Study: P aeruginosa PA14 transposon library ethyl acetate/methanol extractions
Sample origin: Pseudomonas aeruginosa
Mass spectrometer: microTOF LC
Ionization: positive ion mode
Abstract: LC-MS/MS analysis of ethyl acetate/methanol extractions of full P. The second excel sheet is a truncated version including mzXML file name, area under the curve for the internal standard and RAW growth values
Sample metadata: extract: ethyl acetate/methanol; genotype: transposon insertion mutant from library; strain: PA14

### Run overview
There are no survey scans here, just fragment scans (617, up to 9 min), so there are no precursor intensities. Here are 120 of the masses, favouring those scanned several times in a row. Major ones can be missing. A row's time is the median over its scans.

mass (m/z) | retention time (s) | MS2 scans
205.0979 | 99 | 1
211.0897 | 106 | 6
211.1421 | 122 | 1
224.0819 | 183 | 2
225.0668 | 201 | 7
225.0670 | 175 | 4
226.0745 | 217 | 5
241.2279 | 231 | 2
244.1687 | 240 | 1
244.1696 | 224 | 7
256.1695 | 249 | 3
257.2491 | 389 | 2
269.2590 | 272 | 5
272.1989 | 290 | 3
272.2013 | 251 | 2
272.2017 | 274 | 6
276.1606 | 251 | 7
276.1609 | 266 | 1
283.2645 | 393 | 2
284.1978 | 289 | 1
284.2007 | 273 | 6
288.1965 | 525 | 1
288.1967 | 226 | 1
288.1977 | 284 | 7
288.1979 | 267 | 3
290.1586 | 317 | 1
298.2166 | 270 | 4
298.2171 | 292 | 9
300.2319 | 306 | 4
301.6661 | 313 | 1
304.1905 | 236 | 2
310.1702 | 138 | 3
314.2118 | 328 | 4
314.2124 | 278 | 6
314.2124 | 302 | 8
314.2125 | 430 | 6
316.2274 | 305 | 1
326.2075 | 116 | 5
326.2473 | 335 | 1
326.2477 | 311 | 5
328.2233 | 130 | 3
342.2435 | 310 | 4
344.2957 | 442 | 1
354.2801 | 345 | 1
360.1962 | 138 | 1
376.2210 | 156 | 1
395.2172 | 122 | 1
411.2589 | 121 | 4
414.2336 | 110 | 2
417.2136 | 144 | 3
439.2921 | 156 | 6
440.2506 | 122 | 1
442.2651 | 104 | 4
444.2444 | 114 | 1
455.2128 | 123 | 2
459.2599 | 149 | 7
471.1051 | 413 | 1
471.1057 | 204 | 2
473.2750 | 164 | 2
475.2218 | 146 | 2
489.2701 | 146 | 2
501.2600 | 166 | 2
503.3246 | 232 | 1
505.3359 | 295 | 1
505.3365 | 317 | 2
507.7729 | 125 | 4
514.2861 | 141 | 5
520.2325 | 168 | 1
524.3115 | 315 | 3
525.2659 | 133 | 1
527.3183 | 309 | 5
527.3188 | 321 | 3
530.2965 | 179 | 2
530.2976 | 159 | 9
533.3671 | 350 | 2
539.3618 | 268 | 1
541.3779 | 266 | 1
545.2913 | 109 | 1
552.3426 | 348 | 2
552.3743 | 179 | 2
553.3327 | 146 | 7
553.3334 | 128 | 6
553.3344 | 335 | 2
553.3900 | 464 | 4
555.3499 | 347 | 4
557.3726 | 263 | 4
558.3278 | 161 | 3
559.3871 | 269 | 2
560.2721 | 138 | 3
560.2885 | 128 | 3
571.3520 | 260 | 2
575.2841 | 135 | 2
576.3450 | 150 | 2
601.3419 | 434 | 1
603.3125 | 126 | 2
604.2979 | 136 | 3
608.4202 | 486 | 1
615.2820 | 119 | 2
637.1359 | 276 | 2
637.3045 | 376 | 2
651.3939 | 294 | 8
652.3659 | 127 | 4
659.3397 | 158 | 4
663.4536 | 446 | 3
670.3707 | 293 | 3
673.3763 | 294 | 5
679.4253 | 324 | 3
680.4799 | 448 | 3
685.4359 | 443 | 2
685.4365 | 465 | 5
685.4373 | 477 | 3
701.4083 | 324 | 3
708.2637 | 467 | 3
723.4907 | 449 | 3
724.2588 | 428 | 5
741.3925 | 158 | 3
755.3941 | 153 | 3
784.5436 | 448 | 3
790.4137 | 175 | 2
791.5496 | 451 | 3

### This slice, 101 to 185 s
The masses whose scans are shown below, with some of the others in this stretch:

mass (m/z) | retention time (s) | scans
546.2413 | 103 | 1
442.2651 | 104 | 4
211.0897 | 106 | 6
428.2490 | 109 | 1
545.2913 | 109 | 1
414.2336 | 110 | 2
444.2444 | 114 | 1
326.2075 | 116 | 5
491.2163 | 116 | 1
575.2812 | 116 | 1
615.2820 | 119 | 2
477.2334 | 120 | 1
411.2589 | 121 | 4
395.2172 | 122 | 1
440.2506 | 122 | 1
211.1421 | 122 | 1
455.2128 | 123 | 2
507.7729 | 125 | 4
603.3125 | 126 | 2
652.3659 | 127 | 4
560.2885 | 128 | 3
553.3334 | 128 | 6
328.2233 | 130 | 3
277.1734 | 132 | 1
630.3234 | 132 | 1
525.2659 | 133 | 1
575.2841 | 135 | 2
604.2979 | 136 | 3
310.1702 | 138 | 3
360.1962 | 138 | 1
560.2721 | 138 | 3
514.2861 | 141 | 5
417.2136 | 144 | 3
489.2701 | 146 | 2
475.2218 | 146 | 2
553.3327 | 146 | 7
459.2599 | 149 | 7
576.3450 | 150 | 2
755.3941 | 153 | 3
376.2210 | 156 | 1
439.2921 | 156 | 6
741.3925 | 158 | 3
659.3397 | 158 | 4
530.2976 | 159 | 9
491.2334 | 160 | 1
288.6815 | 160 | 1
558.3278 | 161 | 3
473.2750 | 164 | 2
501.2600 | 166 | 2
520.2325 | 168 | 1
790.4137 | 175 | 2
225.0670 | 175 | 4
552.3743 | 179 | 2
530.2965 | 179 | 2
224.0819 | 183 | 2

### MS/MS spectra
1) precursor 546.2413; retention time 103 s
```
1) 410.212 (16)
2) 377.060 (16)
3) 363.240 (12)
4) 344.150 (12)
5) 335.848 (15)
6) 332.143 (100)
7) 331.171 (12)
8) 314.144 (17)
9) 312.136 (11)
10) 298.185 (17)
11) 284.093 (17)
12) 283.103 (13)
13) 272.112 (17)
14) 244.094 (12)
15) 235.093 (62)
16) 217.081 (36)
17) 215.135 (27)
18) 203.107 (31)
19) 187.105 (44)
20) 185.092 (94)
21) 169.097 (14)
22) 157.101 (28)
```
Ion C22H36N5O11+, likely [M+H]+ of C22H35N5O11; structure open. Confidence 0.88. Likely class: Polypeptides. This scan alone may not settle the call.
Structure candidates for C22H35N5O11 [M+H]+, most likely first: CC(C)C(NC(=O)C(N)CC(=O)O)C(=O)N1CCCC1C(=O)NC(CO)C(=O)NC(CCC(=O)O)C(=O)O (in silico) (0.17); not listed (0.83)
Fragment ions: m/z 157.101 C12H13+; m/z 169.097 C8H13N2O2+; m/z 185.092 C8H13N2O3+; m/z 203.107 C13H15O2+; m/z 217.081 C8H13N2O5+; m/z 235.093 C8H15N2O6+; m/z 331.171 C11H27N2O9+; m/z 344.150 C19H22NO5+; m/z 377.060 C11H13N4O11+; m/z 410.212 C16H32N3O9+

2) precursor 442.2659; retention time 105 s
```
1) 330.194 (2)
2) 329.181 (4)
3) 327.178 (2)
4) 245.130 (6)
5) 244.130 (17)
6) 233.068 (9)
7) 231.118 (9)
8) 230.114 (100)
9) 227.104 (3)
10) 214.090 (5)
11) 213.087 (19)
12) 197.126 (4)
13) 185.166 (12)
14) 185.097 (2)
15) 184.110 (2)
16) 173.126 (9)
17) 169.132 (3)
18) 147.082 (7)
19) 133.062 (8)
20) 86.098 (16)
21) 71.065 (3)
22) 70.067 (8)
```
Ion C20H36N5O6+, likely [M+H]+ of C20H35N5O6; structure open. Confidence 0.84.
Structure candidates for C20H35N5O6 [M+H]+, most likely first: CCC(C)C(N)C(=O)NC(C(=O)N1CCCC1C(=O)NC(CC(N)=O)C(=O)O)C(C)C (in silico) (0.06); CC(C)CC(N)C(=O)NC(C(=O)N1CCCC1C(=O)NC(CC(N)=O)C(=O)O)C(C)C (in silico) (0.04); not listed (0.90)
Fragment ions: m/z 70.067 C4H8N+; m/z 86.098 C5H12N+; m/z 133.062 C4H9N2O3+; m/z 147.082 C10H11O+; m/z 185.166 C10H21N2O+; m/z 213.087 C9H13N2O4+; m/z 230.114 C9H16N3O4+; m/z 244.130 C10H18N3O4+

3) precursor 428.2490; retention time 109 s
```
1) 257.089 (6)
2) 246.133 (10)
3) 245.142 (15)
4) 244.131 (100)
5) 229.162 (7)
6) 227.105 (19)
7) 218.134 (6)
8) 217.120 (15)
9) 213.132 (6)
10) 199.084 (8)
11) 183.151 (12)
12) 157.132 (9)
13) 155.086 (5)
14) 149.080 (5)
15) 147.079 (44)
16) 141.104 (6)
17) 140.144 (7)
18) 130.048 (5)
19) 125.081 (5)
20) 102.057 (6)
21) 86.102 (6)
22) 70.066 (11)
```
Ion C19H34N5O6+, likely [M+H]+ of C19H33N5O6; structure open. Confidence 0.82. Likely class: Polypeptides. This scan alone may not settle the call.
Structure candidates for C19H33N5O6 [M+H]+, most likely first: CCC(C)C(NC(=O)C(C)N)C(=O)N1CCCC1C(=O)NC(CCC(N)=O)C(=O)O (in silico) (0.11); CC(C)CC(NC(=O)C(C)N)C(=O)N1CCCC1C(=O)NC(CCC(N)=O)C(=O)O (in silico) (0.07); not listed (0.82)
Fragment ions: m/z 70.066 C4H8N+; m/z 102.057 C4H8NO2+; m/z 125.081 C5H9N4+; m/z 140.144 C9H18N+; m/z 141.104 C7H13N2O+; m/z 155.086 C12H11+; m/z 183.151 C10H19N2O+; m/z 199.084 C7H11N4O3+; m/z 213.132 C9H17N4O2+; m/z 244.131 C10H18N3O4+; m/z 257.089 C9H13N4O5+

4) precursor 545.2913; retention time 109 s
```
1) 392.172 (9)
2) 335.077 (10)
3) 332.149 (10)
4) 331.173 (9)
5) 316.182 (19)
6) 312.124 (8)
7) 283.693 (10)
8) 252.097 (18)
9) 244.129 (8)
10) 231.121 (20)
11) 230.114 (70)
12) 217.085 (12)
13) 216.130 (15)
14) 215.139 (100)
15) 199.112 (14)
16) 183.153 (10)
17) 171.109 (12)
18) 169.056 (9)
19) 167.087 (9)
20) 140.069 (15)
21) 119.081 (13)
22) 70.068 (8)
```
Ion C23H41N6O9+, likely [M+H]+ of C23H40N6O9; structure open. This scan alone may not settle the call. Confidence 0.86.
Structure candidates for C23H40N6O9 [M+H]+, most likely first: CC(C)C(NC(=O)C1CCCN1C(=O)C(NC(=O)C(CCC(N)=O)NC(=O)C(N)C(C)O)C(C)O)C(=O)O (in silico) (0.18); not listed (0.82)
Fragment ions: m/z 119.081 C4H11N2O2+; m/z 167.087 C13H11+; m/z 199.112 C14H15O+; m/z 215.139 C10H19N2O3+; m/z 230.114 C9H16N3O4+; m/z 244.129 C10H18N3O4+; m/z 252.097 C11H14N3O4+; m/z 316.182 C9H26N5O7+; m/z 332.149 C13H22N3O7+; m/z 392.172 C20H26NO7+

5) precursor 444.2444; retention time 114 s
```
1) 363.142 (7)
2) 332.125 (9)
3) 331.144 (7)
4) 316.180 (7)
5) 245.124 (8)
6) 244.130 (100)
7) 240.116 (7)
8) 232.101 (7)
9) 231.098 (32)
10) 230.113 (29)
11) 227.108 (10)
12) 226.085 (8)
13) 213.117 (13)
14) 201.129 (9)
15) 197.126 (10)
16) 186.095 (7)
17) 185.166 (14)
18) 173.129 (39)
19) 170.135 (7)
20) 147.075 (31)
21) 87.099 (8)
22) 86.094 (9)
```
Ion C19H34N5O7+, likely [M+H]+ of C19H33N5O7; structure open. This scan alone may not settle the call. Confidence 0.89.
Structure candidates for C19H33N5O7 [M+H]+, most likely first: CC(C)C(NC(=O)C(N)C(C)O)C(=O)N1CCCC1C(=O)NC(CCC(N)=O)C(=O)O (in silico) (0.06); CCC(C)C(NC(=O)C(N)CO)C(=O)N1CCCC1C(=O)NC(CCC(N)=O)C(=O)O (in silico) (0.04); not listed (0.90)
Fragment ions: m/z 173.129 C8H17N2O2+; m/z 185.166 C10H21N2O+; m/z 201.129 C14H17O+; m/z 213.117 C5H17N4O5+; m/z 227.108 C15H15O2+; m/z 230.113 C9H16N3O4+; m/z 231.098 C9H15N2O5+; m/z 240.116 C7H18N3O6+; m/z 245.124 C9H17N4O4+

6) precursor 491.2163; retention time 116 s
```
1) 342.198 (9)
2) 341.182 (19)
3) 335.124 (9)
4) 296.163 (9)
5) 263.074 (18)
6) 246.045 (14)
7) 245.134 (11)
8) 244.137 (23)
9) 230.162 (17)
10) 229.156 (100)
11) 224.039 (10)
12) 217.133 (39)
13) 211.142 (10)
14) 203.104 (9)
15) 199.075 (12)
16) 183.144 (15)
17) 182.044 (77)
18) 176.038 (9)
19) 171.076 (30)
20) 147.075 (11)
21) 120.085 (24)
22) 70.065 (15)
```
Ion C20H35N4O8S+, likely [M+H]+ of C20H34N4O8S; structure open. Confidence 0.90. Likely class: Polypeptides.
Fragment ions: m/z 70.065 C4H8N+; m/z 120.085 C5H14NS+; m/z 147.075 C5H11N2O3+; m/z 171.076 C7H11N2O3+; m/z 176.038 C6H10NO3S+; m/z 182.044 C8H8NO4+; m/z 217.133 C13H17N2O+; m/z 244.137 C12H22NO2S+

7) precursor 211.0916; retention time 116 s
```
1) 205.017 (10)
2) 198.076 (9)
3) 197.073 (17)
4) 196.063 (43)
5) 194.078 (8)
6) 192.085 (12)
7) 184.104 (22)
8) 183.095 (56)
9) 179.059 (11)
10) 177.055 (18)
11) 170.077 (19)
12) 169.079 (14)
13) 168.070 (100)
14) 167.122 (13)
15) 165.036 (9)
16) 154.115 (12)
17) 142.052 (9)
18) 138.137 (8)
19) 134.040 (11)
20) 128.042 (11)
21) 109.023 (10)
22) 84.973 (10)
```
Best ion formula, uncertain: C10H15N2OS+. Another ion of the same compound would help confirm this. Confidence 0.77.
Fragment ions: m/z 84.973 C3HOS+; m/z 165.036 C9H9OS+; m/z 169.079 C8H13N2S+; m/z 183.095 C9H15N2S+; m/z 197.073 C9H13N2OS+

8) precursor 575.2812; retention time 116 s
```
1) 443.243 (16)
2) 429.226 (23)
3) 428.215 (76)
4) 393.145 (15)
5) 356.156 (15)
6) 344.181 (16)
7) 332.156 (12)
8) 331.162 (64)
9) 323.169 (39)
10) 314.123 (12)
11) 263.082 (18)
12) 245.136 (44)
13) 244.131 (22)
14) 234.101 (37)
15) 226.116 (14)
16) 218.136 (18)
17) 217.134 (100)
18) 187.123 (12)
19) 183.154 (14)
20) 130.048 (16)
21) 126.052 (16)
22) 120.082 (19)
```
[M+H]+ of C27H38N6O8; probably NC(=O)CCC(NC(=O)C1CCCN1C(=O)C1CCCN1C(=O)C(N)Cc1ccccc1)C(=O)NC(CO)C(=O)O or a near isomer. Confidence 0.71. Likely class: Polypeptides. This scan alone may not settle the call.
Fragment ions: m/z 120.082 C8H10N+; m/z 187.123 C12H15N2+; m/z 217.134 C13H17N2O+; m/z 226.116 C5H16N5O5+; m/z 234.101 C15H12N3+; m/z 263.082 C16H11N2O2+; m/z 332.156 C12H22N5O6+; m/z 356.156 C14H22N5O6+

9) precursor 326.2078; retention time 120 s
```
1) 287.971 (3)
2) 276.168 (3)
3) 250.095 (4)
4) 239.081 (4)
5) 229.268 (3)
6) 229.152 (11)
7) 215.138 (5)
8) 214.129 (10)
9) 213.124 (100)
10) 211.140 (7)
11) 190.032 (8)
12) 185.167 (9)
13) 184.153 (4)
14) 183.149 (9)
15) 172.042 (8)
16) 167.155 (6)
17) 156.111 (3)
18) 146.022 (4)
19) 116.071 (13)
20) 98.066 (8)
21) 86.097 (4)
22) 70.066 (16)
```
[M+H]+ of C16H27N3O4; a weak lead is Ile-Pro-Pro, CCC(C)C(N)C(=O)N1CCCC1C(=O)N1CCCC1C(=O)O or something close to it. Confidence 0.51. Likely class: Polypeptides.
Structure candidates for C16H27N3O4 [M+H]+, most likely first: Ile-Pro-Pro, CCC(C)C(N)C(=O)N1CCCC1C(=O)N1CCCC1C(=O)O (0.32); Leu-Pro-Pro, CC(C)CC(N)C(=O)N1CCCC1C(=O)N1CCCC1C(=O)O (0.26); not listed (0.42)
Fragment ions: m/z 70.066 C4H8N+; m/z 86.097 C5H12N+; m/z 116.071 C5H10NO2+; m/z 167.155 C10H19N2+; m/z 183.149 C10H19N2O+; m/z 213.124 C10H17N2O3+; m/z 215.138 C10H19N2O3+

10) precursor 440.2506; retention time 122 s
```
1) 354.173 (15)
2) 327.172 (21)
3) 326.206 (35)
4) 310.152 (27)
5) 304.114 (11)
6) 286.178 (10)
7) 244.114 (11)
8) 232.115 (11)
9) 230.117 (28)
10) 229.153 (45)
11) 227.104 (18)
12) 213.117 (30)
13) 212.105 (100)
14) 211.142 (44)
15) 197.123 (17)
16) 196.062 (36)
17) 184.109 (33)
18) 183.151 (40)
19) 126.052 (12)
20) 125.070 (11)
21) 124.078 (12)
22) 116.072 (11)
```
Ion C20H34N5O6+, likely [M+H]+ of C20H33N5O6; structure open. This scan alone may not settle the call. Confidence 0.90.
Structure candidates for C20H33N5O6 [M+H]+, most likely first: CCC(C)C(N)C(=O)N1CCCC1C(=O)NC(CC(N)=O)C(=O)N1CCCC1C(=O)O (in silico) (0.05); CC(C)CC(N)C(=O)N1CCCC1C(=O)NC(CC(N)=O)C(=O)N1CCCC1C(=O)O (in silico) (0.05); not listed (0.90)
Fragment ions: m/z 116.072 C5H10NO2+; m/z 125.070 C6H9N2O+; m/z 183.151 C10H19N2O+; m/z 184.109 C8H14N3O2+; m/z 197.123 C5H17N4O4+; m/z 213.117 C5H17N4O5+; m/z 229.153 C11H21N2O3+; m/z 230.117 C14H16NO2+; m/z 232.115 C17H14N+; m/z 327.172 C19H23N2O3+; m/z 354.173 C15H24N5O5+

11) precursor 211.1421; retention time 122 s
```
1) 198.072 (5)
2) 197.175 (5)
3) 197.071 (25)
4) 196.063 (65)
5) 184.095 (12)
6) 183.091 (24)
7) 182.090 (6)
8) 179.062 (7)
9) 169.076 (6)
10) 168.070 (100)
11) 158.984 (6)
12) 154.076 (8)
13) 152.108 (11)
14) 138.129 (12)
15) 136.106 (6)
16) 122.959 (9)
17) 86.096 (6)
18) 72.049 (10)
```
Best ion formula, uncertain: C6H19N4O4+. May be an in-source fragment. Much of the strong signal is not assigned to this ion.

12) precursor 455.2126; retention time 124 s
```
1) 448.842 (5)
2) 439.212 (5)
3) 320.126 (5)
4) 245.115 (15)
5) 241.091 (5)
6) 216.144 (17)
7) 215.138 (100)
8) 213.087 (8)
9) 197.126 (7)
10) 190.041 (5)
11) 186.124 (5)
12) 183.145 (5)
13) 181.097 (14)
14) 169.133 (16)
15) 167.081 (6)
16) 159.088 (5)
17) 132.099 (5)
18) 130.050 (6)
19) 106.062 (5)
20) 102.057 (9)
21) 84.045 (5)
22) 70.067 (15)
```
Ion C20H31N4O8+, likely [M+H]+ of C20H30N4O8; structure open. This scan alone may not settle the call. Confidence 0.80.
Structure candidates for C20H30N4O8 [M+H]+, most likely first: CC(C)C(NC(=O)C1CCCN1C(=O)C(CCC(=O)O)NC(=O)C1CCC(=O)N1)C(=O)O (in silico) (0.13); not listed (0.87)
Fragment ions: m/z 84.045 C4H6NO+; m/z 102.057 C4H8NO2+; m/z 130.050 C5H8NO3+; m/z 159.088 C5H11N4O2+; m/z 167.081 C8H11N2O2+; m/z 169.133 C9H17N2O+; m/z 181.097 C9H13N2O2+; m/z 186.124 C8H16N3O2+; m/z 213.087 C9H13N2O4+; m/z 215.138 C10H19N2O3+; m/z 320.126 C15H18N3O5+

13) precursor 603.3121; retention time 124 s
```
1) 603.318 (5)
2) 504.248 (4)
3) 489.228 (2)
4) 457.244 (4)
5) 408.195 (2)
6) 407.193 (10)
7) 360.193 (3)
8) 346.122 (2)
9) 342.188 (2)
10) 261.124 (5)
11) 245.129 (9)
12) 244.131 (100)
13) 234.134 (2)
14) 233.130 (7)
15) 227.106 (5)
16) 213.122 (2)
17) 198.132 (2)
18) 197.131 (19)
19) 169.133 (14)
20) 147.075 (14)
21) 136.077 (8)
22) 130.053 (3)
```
[M+H]+ of C29H42N6O8; probably CC(C)C(N)C(=O)N1CCCC1C(=O)NC(Cc1ccc(O)cc1)C(=O)N1CCCC1C(=O)NC(CCC(N)=O)C(=O)O or a near isomer. Confidence 0.77. Likely class: Polypeptides.
Fragment ions: m/z 136.077 C8H10NO+; m/z 169.133 C9H17N2O+; m/z 197.131 C15H17+; m/z 245.129 C14H17N2O2+; m/z 261.124 C14H17N2O3+; m/z 603.318 C29H43N6O8+ precursor

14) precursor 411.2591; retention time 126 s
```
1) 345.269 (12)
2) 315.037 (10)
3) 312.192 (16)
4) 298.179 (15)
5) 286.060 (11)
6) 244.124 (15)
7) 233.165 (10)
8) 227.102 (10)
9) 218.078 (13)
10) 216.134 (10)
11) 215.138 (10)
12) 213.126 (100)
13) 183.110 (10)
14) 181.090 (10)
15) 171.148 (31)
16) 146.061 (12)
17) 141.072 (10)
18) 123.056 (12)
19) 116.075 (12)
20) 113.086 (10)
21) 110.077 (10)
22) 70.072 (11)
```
[M+H]+ of C20H34N4O5; a weak lead is CC(C)C(N)C(=O)NC(C(=O)N1CCCC1C(=O)N1CCCC1C(=O)O)C(C)C or something close to it. This scan alone may not settle the call. Confidence 0.63.
Fragment ions: m/z 123.056 C6H7N2O+; m/z 146.061 C9H8NO+; m/z 171.148 C9H19N2O+; m/z 183.110 C4H15N4O4+; m/z 215.138 C10H19N2O3+; m/z 216.134 C9H18N3O3+; m/z 218.078 C7H12N3O5+; m/z 227.102 C10H15N2O4+; m/z 233.165 C14H21N2O+; m/z 312.192 C15H26N3O4+

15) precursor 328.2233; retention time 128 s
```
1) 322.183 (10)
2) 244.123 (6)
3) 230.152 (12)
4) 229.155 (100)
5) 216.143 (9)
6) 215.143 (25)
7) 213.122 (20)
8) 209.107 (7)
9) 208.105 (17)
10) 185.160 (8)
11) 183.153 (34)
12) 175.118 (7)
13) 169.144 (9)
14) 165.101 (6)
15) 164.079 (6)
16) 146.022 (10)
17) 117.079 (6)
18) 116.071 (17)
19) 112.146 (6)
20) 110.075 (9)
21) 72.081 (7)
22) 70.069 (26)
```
Best ion formula, uncertain: C16H30N3O4+. Confidence 0.84.
Structure candidates for C16H29N3O4 [M+H]+, most likely first: CCC(C)C(NC(=O)C1CCCN1C(=O)C(N)C(C)C)C(=O)O (0.14); Diprotin B, CC(C)CC(NC(=O)C1CCCN1C(=O)C(N)C(C)C)C(=O)O (0.12); Ile-Pro-Val, CCC(C)C(N)C(=O)N1CCCC1C(=O)NC(C(=O)O)C(C)C (0.09); not listed (0.65)
Fragment ions: m/z 72.081 C4H10N+; m/z 116.071 C5H10NO2+; m/z 165.101 C9H13N2O+; m/z 213.122 C10H17N2O3+; m/z 215.143 C15H19O+; m/z 229.155 C11H21N2O3+

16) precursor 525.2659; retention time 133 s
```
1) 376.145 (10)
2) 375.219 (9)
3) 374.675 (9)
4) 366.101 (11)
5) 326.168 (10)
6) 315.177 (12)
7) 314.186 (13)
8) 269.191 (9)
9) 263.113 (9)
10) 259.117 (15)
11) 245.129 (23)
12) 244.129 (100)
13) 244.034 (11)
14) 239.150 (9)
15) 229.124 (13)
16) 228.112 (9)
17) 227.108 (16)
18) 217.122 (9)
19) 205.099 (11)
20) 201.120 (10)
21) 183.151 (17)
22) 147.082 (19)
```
Ion C23H37N6O8+, likely [M+H]+ of C23H36N6O8; structure open. Confidence 0.82. Likely class: Polypeptides. This scan alone may not settle the call.
Fragment ions: m/z 147.082 C10H11O+; m/z 183.151 C10H19N2O+; m/z 228.112 C13H14N3O+; m/z 244.034 C11H6N3O4+; m/z 244.129 C10H18N3O4+; m/z 245.129 C14H17N2O2+; m/z 366.101 C14H16N5O7+; m/z 376.145 C13H22N5O8+

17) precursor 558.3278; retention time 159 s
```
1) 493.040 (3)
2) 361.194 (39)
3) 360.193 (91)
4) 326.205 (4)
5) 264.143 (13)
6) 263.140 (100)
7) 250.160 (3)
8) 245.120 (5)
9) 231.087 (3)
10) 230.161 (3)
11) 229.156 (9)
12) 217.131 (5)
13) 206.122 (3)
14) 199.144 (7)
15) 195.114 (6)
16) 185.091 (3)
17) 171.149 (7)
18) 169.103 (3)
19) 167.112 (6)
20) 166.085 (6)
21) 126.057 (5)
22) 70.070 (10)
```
[M+H]+ of C29H43N5O6; probably CC(C)C(N)C(=O)NC(C(=O)N1CCCC1C(=O)N1CCCC1C(=O)NC(Cc1ccccc1)C(=O)O)C(C)C or a near isomer. Confidence 0.75. Likely class: Polypeptides.
Fragment ions: m/z 166.085 C9H12NO2+; m/z 167.112 C4H15N4O3+; m/z 171.149 C9H19N2O+; m/z 195.114 C10H15N2O2+; m/z 199.144 C10H19N2O2+; m/z 360.193 C19H26N3O4+

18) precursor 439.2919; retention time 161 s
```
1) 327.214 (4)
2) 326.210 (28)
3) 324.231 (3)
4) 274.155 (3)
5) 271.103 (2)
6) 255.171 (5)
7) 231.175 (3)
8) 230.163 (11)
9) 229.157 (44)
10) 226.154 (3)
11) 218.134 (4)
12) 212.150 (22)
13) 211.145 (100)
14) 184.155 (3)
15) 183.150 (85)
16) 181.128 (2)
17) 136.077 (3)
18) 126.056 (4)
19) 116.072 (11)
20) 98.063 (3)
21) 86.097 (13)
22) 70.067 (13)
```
Ion C22H39N4O5+, likely [M+H]+ of C22H38N4O5; structure open. Confidence 0.92. Likely class: Polypeptides. This scan alone may not settle the call.
Fragment ions: m/z 70.067 C4H8N+; m/z 86.097 C5H12N+; m/z 116.072 C5H10NO2+; m/z 126.056 C6H8NO2+; m/z 183.150 C10H19N2O+; m/z 211.145 C11H19N2O2+; m/z 255.171 C13H23N2O3+

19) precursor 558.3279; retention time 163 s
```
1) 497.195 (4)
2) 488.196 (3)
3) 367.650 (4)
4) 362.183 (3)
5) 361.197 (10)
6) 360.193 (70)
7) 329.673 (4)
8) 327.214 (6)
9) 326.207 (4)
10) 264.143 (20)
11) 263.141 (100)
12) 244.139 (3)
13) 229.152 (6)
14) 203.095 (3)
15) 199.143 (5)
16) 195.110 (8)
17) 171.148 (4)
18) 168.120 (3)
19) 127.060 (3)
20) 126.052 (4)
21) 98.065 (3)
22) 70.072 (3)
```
[M+H]+ of C29H43N5O6; probably CC(C)C(N)C(=O)NC(C(=O)N1CCCC1C(=O)N1CCCC1C(=O)NC(Cc1ccccc1)C(=O)O)C(C)C or a near isomer. Confidence 0.74. Likely class: Polypeptides.
Fragment ions: m/z 171.148 C9H19N2O+; m/z 360.193 C19H26N3O4+

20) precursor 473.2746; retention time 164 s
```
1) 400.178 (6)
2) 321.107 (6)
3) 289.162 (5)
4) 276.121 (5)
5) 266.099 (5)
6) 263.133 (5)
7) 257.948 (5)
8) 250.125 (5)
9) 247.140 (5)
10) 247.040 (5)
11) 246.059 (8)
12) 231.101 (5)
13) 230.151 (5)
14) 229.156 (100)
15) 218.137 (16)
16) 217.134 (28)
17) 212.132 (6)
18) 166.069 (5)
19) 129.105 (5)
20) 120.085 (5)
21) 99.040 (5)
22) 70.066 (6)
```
Ion C25H37N4O5+, likely [M+H]+ of C25H36N4O5; structure open. Confidence 0.87. Likely class: Polypeptides. This scan alone may not settle the call.
Structure candidates for C25H36N4O5 [M+H]+, most likely first: CCC(C)C(NC(=O)C1CCCN1C(=O)C(Cc1ccccc1)NC(=O)C1CCCN1)C(=O)O (in silico) (0.15); CC(C)CC(NC(=O)C1CCCN1C(=O)C(Cc1ccccc1)NC(=O)C1CCCN1)C(=O)O (in silico) (0.03); not listed (0.82)
Fragment ions: m/z 70.066 C4H8N+; m/z 217.134 C13H17N2O+; m/z 218.137 C10H20NO4+; m/z 230.151 C10H20N3O3+; m/z 231.101 C14H15O3+; m/z 247.140 C9H19N4O4+; m/z 250.125 C17H16NO+; m/z 263.133 C9H19N4O5+; m/z 276.121 C15H18NO4+

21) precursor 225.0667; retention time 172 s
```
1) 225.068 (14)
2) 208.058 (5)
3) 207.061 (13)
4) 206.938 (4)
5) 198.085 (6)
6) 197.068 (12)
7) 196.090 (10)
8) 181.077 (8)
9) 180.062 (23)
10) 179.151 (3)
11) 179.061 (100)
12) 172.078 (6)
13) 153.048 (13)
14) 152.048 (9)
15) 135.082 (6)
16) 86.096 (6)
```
[M+H]+ of C13H8N2O2, probably phenazine-1-carboxylic acid, O=C(O)c1cccc2nc3ccccc3nc12. Confidence 0.90. Likely class: Diazanaphthalenes. This scan alone may not settle the call.
Structure candidates for C13H8N2O2 [M+H]+, most likely first: phenazine-1-carboxylic acid, O=C(O)c1cccc2nc3ccccc3nc12 (0.90); not listed (0.10)
Fragment ions: m/z 152.048 C11H6N+; m/z 179.061 C12H7N2+; m/z 181.077 C12H9N2+; m/z 225.068 C13H9N2O2+ precursor

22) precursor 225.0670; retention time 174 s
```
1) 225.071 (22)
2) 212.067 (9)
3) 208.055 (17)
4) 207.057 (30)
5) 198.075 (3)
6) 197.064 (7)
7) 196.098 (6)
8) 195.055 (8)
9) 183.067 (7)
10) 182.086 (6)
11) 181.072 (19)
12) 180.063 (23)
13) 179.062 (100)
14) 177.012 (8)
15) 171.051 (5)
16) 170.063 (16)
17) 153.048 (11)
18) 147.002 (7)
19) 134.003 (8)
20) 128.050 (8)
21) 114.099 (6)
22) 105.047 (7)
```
[M+H]+ of C13H8N2O2, probably phenazine-1-carboxylic acid, O=C(O)c1cccc2nc3ccccc3nc12. Confidence 0.87. Likely class: Diazanaphthalenes. This scan alone may not settle the call.
Structure candidates for C13H8N2O2 [M+H]+, most likely first: phenazine-1-carboxylic acid, O=C(O)c1cccc2nc3ccccc3nc12 (0.87); not listed (0.13)
Fragment ions: m/z 128.050 C9H6N+; m/z 179.062 C12H7N2+; m/z 195.055 C12H7N2O+; m/z 207.057 C13H7N2O+

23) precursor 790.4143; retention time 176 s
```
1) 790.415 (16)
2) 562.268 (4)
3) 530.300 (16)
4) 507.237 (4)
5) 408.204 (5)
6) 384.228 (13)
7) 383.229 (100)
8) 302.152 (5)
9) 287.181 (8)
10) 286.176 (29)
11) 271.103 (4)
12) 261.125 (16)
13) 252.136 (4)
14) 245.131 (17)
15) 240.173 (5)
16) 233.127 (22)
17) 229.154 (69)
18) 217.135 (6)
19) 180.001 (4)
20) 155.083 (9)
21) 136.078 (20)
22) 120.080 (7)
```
[M+H]+ of C41H55N7O9; probably CCC(C)C(NC(=O)C1CCCN1C(=O)CNC(=O)C1CCCN1C(=O)C(Cc1ccccc1)NC(=O)C1CCCN1C(=O)C(N)Cc1ccc(O)cc1)C(=O)O or a near isomer. Confidence 0.70.
Fragment ions: m/z 120.080 C8H10N+; m/z 155.083 C7H11N2O2+; m/z 217.135 C13H17N2O+; m/z 229.154 C11H21N2O3+; m/z 233.127 C13H17N2O2+; m/z 790.415 C41H56N7O9+ precursor

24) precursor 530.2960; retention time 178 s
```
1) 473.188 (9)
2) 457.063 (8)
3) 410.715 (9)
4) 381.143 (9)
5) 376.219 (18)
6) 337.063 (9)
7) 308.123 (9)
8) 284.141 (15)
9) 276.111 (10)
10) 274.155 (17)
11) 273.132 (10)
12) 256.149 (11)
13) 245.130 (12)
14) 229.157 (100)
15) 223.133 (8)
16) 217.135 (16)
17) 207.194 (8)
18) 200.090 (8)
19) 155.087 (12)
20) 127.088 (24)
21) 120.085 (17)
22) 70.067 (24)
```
[M+H]+ of C27H39N5O6; a weak lead is CCC(C)C(NC(=O)C1CCCN1C(=O)CNC(=O)C1CCCN1C(=O)C(N)Cc1ccccc1)C(=O)O or something close to it. Confidence 0.52. Likely class: Polypeptides. This scan alone may not settle the call.
Structure candidates for C27H39N5O6 [M+H]+, most likely first: CCC(C)C(NC(=O)C1CCCN1C(=O)CNC(=O)C1CCCN1C(=O)C(N)Cc1ccccc1)C(=O)O (0.33); CC(C)CC(NC(=O)C1CCCN1C(=O)CNC(=O)C1CCCN1C(=O)C(N)Cc1ccccc1)C(=O)O (in silico) (0.07); CCC(C)C(NC(=O)C1CCCN1C(=O)C(Cc1ccccc1)NC(=O)C1CCCN1C(=O)CN)C(=O)O (0.03); not listed (0.57)
Fragment ions: m/z 127.088 C6H11N2O+; m/z 155.087 C12H11+; m/z 200.090 C9H14NO4+; m/z 217.135 C13H17N2O+; m/z 223.133 C13H19O3+; m/z 256.149 C8H22N3O6+; m/z 274.155 C15H20N3O2+; m/z 308.123 C14H18N3O5+

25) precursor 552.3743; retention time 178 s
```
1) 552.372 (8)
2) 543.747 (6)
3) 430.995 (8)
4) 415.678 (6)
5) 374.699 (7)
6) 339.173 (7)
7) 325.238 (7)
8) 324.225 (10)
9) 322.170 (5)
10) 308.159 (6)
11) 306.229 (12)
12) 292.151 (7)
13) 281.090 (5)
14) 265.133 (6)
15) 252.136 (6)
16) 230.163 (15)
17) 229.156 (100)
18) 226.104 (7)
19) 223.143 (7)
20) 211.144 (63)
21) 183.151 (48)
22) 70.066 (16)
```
Ion C28H50N5O6+, likely [M+H]+ of C28H49N5O6; structure open. Confidence 0.74.
Structure candidates for C28H49N5O6 [M+H]+, most likely first: CCC(C)C(N)C(=O)N1CCCC1C(=O)NC(C(=O)N1CCCC1C(=O)NC(C(=O)O)C(C)CC)C(C)CC (in silico) (0.15); not listed (0.85)
Fragment ions: m/z 70.066 C4H8N+; m/z 183.151 C10H19N2O+; m/z 211.144 C11H19N2O2+; m/z 226.104 C6H16N3O6+; m/z 265.133 C17H17N2O+; m/z 292.151 C11H22N3O6+; m/z 322.170 C11H24N5O6+; m/z 325.238 C19H33O4+; m/z 552.372 C28H50N5O6+ precursor

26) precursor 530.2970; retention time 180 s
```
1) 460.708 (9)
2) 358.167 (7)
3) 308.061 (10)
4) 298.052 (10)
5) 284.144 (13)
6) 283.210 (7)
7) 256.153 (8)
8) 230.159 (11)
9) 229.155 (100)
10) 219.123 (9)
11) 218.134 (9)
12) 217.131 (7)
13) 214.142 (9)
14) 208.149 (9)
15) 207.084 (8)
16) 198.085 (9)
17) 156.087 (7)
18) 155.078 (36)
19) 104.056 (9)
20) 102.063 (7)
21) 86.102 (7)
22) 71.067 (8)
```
[M+H]+ of C27H39N5O6; a weak lead is CCC(C)C(NC(=O)C1CCCN1C(=O)CNC(=O)C1CCCN1C(=O)C(N)Cc1ccccc1)C(=O)O or something close to it. Confidence 0.52. Likely class: Polypeptides. This scan alone may not settle the call.
Structure candidates for C27H39N5O6 [M+H]+, most likely first: CCC(C)C(NC(=O)C1CCCN1C(=O)CNC(=O)C1CCCN1C(=O)C(N)Cc1ccccc1)C(=O)O (0.33); CC(C)CC(NC(=O)C1CCCN1C(=O)CNC(=O)C1CCCN1C(=O)C(N)Cc1ccccc1)C(=O)O (in silico) (0.07); CCC(C)C(NC(=O)C1CCCN1C(=O)C(Cc1ccccc1)NC(=O)C1CCCN1C(=O)CN)C(=O)O (0.03); not listed (0.57)
Fragment ions: m/z 156.087 C5H10N5O+; m/z 229.155 C11H21N2O3+; m/z 283.210 C14H27N4O2+; m/z 284.144 C21H18N+; m/z 308.061 C11H10N5O6+; m/z 358.167 C20H24NO5+

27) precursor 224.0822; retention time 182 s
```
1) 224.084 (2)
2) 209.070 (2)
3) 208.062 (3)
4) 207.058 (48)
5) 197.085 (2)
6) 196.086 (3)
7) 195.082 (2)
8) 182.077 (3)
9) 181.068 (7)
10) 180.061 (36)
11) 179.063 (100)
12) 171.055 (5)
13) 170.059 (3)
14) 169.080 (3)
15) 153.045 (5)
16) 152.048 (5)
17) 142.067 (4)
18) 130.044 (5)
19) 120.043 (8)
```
C13H9N3O, seen as [M+H]+; assigned to phenazine-1-carboxamide, NC(=O)c1cccc2nc3ccccc3nc12. Much of the strong signal is not assigned to this ion.

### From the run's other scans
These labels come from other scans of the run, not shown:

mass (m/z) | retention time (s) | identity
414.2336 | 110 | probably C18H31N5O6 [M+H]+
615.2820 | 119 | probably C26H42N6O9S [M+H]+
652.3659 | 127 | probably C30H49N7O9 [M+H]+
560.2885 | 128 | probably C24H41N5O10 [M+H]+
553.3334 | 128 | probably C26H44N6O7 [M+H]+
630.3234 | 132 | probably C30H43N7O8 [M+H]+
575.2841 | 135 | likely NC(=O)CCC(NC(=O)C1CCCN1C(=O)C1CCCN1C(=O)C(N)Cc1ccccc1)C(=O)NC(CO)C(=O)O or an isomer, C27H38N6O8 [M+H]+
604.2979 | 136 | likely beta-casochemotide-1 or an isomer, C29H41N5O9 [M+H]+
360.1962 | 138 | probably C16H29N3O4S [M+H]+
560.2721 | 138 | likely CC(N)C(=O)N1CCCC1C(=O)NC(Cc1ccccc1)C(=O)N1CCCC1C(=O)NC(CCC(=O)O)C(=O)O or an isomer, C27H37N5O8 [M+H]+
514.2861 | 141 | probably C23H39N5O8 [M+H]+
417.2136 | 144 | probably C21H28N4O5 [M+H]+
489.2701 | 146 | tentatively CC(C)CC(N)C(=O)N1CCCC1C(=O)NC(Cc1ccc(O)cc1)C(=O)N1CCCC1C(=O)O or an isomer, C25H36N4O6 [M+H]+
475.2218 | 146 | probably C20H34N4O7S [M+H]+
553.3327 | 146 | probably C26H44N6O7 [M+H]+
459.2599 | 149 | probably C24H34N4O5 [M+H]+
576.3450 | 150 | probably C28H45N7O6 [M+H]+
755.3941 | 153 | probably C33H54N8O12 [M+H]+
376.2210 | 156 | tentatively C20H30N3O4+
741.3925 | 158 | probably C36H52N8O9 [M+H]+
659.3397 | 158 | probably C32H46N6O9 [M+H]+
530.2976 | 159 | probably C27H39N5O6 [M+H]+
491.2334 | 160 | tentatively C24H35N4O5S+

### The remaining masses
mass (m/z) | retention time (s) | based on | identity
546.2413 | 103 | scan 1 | probably C22H35N5O11 [M+H]+
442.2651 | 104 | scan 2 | probably C20H35N5O6 [M+H]+
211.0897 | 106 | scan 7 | tentatively C10H15N2OS+
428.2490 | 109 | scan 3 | probably C19H33N5O6 [M+H]+
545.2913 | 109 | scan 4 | probably C23H40N6O9 [M+H]+
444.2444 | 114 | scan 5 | probably C19H33N5O7 [M+H]+
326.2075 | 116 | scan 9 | tentatively Ile-Pro-Pro or an isomer, C16H27N3O4 [M+H]+
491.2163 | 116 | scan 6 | probably C20H34N4O8S [M+H]+
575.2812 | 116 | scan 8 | likely NC(=O)CCC(NC(=O)C1CCCN1C(=O)C1CCCN1C(=O)C(N)Cc1ccccc1)C(=O)NC(CO)C(=O)O or an isomer, C27H38N6O8 [M+H]+
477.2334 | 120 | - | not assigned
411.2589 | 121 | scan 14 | tentatively CC(C)C(N)C(=O)NC(C(=O)N1CCCC1C(=O)N1CCCC1C(=O)O)C(C)C or an isomer, C20H34N4O5 [M+H]+
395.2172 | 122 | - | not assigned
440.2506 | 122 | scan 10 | probably C20H33N5O6 [M+H]+
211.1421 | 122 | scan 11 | tentatively C6H19N4O4+ (the spectrum may be mixed)
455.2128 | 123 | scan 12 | probably C20H30N4O8 [M+H]+
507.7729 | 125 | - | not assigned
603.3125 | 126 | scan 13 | likely CC(C)C(N)C(=O)N1CCCC1C(=O)NC(Cc1ccc(O)cc1)C(=O)N1CCCC1C(=O)NC(CCC(N)=O)C(=O)O or an isomer, C29H42N6O8 [M+H]+
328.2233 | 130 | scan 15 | tentatively C16H30N3O4+
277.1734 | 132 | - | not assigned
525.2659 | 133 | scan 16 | probably C23H36N6O8 [M+H]+
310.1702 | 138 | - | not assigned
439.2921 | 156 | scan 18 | probably C22H38N4O5 [M+H]+
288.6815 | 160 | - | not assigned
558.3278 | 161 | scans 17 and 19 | likely CC(C)C(N)C(=O)NC(C(=O)N1CCCC1C(=O)N1CCCC1C(=O)NC(Cc1ccccc1)C(=O)O)C(C)C or an isomer, C29H43N5O6 [M+H]+
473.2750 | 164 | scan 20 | probably C25H36N4O5 [M+H]+
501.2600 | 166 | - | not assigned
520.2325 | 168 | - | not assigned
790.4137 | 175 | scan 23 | likely CCC(C)C(NC(=O)C1CCCN1C(=O)CNC(=O)C1CCCN1C(=O)C(Cc1ccccc1)NC(=O)C1CCCN1C(=O)C(N)Cc1ccc(O)cc1)C(=O)O or an isomer, C41H55N7O9 [M+H]+
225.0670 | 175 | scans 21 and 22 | likely phenazine-1-carboxylic acid, C13H8N2O2 [M+H]+
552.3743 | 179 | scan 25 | probably C28H49N5O6 [M+H]+
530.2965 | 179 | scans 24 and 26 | tentatively CCC(C)C(NC(=O)C1CCCN1C(=O)CNC(=O)C1CCCN1C(=O)C(N)Cc1ccccc1)C(=O)O or an isomer, C27H39N5O6 [M+H]+
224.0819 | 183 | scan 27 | likely phenazine-1-carboxamide, C13H9N3O [M+H]+ (the spectrum may be mixed)